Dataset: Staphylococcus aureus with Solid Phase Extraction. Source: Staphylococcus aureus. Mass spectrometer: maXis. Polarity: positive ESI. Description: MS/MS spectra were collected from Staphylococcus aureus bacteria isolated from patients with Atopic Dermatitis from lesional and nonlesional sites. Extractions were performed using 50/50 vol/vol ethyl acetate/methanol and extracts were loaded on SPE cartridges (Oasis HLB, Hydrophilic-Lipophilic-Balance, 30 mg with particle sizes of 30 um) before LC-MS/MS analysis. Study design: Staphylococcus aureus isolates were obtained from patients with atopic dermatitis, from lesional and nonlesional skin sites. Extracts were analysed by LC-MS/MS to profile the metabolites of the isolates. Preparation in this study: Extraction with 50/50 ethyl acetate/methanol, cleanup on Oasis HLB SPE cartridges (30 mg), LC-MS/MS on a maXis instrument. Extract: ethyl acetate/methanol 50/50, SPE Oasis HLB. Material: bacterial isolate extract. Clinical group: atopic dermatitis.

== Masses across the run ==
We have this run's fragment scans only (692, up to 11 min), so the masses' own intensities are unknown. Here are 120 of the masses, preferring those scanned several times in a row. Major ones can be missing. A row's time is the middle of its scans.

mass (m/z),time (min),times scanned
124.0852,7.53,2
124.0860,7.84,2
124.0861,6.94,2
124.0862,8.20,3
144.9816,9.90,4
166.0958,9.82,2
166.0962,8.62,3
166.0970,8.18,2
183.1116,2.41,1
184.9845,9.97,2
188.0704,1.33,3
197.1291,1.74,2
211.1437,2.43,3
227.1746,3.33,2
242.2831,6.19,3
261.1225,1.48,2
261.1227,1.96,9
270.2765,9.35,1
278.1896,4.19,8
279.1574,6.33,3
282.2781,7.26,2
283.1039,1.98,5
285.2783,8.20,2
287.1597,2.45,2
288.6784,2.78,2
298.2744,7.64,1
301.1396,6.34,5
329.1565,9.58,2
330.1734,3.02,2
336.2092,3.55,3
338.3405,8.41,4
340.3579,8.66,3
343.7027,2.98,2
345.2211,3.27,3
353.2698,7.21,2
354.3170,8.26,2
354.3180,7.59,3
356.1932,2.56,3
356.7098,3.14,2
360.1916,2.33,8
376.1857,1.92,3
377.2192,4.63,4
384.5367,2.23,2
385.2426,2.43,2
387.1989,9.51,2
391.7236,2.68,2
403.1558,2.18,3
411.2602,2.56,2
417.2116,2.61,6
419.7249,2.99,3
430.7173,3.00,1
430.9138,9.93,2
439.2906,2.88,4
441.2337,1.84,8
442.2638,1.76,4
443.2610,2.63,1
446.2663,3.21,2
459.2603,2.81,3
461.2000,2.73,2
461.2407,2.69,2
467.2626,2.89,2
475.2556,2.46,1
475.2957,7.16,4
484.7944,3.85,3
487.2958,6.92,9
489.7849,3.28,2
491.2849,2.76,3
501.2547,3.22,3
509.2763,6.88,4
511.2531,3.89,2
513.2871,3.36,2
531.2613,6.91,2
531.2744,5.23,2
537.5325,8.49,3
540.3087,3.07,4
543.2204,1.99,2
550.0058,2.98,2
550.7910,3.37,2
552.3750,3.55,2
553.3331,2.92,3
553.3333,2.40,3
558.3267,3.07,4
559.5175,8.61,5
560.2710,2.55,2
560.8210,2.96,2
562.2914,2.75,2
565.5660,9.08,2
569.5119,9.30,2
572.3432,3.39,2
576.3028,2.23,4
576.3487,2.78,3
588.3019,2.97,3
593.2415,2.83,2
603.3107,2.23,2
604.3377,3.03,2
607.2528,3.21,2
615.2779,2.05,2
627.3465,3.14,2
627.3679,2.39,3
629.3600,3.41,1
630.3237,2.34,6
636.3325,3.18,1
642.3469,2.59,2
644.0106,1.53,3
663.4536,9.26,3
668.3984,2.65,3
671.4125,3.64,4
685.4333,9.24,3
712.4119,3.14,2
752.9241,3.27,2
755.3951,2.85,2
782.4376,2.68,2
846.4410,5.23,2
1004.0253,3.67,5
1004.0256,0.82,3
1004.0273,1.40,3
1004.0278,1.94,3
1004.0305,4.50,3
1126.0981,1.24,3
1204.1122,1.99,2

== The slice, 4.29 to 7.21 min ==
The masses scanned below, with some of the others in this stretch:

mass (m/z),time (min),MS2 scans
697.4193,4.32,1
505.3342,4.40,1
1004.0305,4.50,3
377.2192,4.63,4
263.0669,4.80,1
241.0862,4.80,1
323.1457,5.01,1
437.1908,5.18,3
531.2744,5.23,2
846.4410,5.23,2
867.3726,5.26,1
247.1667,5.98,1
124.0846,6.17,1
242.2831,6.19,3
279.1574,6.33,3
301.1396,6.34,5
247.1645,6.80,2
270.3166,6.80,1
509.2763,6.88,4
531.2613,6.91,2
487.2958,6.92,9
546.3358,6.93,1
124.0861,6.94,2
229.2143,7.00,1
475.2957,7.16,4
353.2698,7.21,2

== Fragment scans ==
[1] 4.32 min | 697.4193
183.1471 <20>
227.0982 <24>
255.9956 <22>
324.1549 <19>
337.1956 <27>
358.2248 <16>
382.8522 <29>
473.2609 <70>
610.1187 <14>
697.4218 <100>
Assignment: Ion C37H57N6O7+, likely [M+H]+ of C37H56N6O7; structure open. A better scan would help confirm this.
Peaks:
- 227.0982 C5H15N4O6+
- 473.2609 C26H37N2O6+
- 697.4218 precursor

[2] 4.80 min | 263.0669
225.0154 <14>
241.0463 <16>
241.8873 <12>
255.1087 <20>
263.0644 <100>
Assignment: Composition C15H12NaO3+; not identified further. This ion alone may not settle the call.

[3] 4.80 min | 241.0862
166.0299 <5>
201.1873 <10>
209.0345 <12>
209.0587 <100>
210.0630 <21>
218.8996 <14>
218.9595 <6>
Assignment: Likely Methyl 2-benzoylbenzoate, COC(=O)c1ccccc1C(=O)c1ccccc1 (C15H12O3, [M+H]+). Likely class: Benzene and substituted derivatives. A better scan would help confirm this.
Candidates for C15H12O3 [M+H]+, with the chance of each:
- Methyl 2-benzoylbenzoate, COC(=O)c1ccccc1C(=O)c1ccccc1 (73%)
- not listed (27%)
Peaks:
- 209.0587 C14H9O2+ loss of CH4O

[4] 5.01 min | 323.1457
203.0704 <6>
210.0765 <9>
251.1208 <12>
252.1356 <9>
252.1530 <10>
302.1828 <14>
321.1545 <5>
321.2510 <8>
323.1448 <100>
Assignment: Ion formula probably C15H24NaO6+. A better scan would help confirm this.

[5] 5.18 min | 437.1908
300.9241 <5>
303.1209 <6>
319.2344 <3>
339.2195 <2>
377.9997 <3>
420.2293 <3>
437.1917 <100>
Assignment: Ion formula probably C24H30NaO6+. This ion alone may not settle the call.

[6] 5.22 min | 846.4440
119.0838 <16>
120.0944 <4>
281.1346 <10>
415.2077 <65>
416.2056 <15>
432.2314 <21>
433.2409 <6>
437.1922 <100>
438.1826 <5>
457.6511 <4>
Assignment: Ion formula probably C48H64NO12+. This ion alone may not settle the call.
Peaks:
- 119.0838 C9H11+
- 416.2056 C23H30NO6+
- 433.2409 C21H37O9+
- 438.1826 C32H24NO+

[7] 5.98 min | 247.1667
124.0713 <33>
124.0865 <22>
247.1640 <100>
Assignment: Ion formula probably C12H19N6+. A better scan would help confirm this.

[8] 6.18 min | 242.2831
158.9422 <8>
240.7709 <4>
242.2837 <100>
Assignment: Composition C16H36N+; not identified further. A better scan would help confirm this.

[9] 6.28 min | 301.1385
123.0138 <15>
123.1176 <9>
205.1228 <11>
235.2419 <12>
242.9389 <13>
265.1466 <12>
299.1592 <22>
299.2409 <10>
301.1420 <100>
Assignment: Ion formula probably C16H22NaO4+. A better scan would help confirm this.

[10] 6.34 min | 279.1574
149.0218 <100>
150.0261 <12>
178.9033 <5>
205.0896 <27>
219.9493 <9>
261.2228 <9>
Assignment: [M+H]+ of C16H22O4; a weak lead is Dibutyl phthalate, CCCCOC(=O)c1ccccc1C(=O)OCCCC or something close to it. Likely class: Benzene and substituted derivatives. A better scan would help confirm this.
Candidates for C16H22O4 [M+H]+, with the chance of each:
- Dibutyl phthalate, CCCCOC(=O)c1ccccc1C(=O)OCCCC (47%)
- not listed (53%)
Peaks:
- 149.0218 C8H5O3+

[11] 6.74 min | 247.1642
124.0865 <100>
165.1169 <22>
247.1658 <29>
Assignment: Ion formula probably C12H19N6+. A better scan would help confirm this.
Peaks:
- 124.0865 C6H10N3+
- 247.1658 precursor

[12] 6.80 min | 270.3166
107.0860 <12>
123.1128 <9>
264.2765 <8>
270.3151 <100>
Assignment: Ion formula probably C18H40N+.

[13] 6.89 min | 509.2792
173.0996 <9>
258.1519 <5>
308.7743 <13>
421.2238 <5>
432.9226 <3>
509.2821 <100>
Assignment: Ion formula probably C29H43NaO4P+. This ion alone may not settle the call.

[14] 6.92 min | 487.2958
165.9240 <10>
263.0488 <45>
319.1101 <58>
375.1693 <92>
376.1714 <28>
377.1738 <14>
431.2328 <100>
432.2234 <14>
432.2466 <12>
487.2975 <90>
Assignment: Ion formula probably C29H44O4P+. A better scan would help confirm this.
Candidates for C29H43O4P [M+H]+, with the chance of each:
- CC(C)(C)c1cc2c(c(C(C)(C)C)c1)OP(=O)(O)Oc1c(cc(C(C)(C)C)cc1C(C)(C)C)C2 (31%)
- not listed (69%)
Peaks:
- 319.1101 C17H20O4P+
- 375.1693 C21H28O4P+
- 431.2328 C25H36O4P+ loss of C4H8
- 487.2975 precursor

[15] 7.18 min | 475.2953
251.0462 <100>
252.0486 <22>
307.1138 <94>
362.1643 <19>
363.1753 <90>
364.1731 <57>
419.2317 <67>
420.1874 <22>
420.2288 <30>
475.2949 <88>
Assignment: Composition C28H44O4P+; not identified further. A better scan would help confirm this.

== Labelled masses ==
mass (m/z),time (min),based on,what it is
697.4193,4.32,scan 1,probably C37H56N6O7 [M+H]+
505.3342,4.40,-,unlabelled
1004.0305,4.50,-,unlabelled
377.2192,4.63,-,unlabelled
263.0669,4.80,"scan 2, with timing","probably [M+Na]+ of the molecule that gives 241.0862 (likely Methyl 2-benzoylbenzoate), usually a lab contaminant"
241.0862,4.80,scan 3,"likely Methyl 2-benzoylbenzoate, C15H12O3 [M+H]+, usually a lab contaminant"
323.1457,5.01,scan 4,tentatively C15H24NaO6+
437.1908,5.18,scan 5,tentatively C24H30NaO6+
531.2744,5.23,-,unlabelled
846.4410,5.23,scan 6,tentatively C48H64NO12+
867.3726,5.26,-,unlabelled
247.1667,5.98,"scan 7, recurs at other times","tentatively C12H19N6+ (perhaps background, or a peak's tail)"
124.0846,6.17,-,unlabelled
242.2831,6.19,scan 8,probably C16H36N+
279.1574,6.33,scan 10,"tentatively Dibutyl phthalate or an isomer, C16H22O4 [M+H]+, usually a lab contaminant"
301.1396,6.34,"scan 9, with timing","probably [M+Na]+ of the molecule that gives 279.1574 (tentatively Dibutyl phthalate or an isomer), usually a lab contaminant"
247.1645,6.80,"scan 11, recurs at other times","tentatively C12H19N6+ (perhaps background, or a peak's tail)"
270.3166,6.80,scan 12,tentatively C18H40N+
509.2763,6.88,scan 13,tentatively C29H43NaO4P+
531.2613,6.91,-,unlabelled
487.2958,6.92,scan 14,tentatively C29H44O4P+
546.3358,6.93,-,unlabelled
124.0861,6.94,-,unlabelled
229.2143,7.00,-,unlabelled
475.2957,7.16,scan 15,probably C28H44O4P+
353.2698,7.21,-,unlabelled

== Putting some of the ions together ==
- At 4.80 min, 2 masses probably come from one molecule, likely Methyl 2-benzoylbenzoate (C15H12O3), usually a lab contaminant: 241.0862 [M+H]+ and 263.0669 [M+Na]+.
- At 6.33 min, 2 masses probably come from one molecule, tentatively Dibutyl phthalate or an isomer (C16H22O4), usually a lab contaminant: 279.1574 [M+H]+ and 301.1396 [M+Na]+.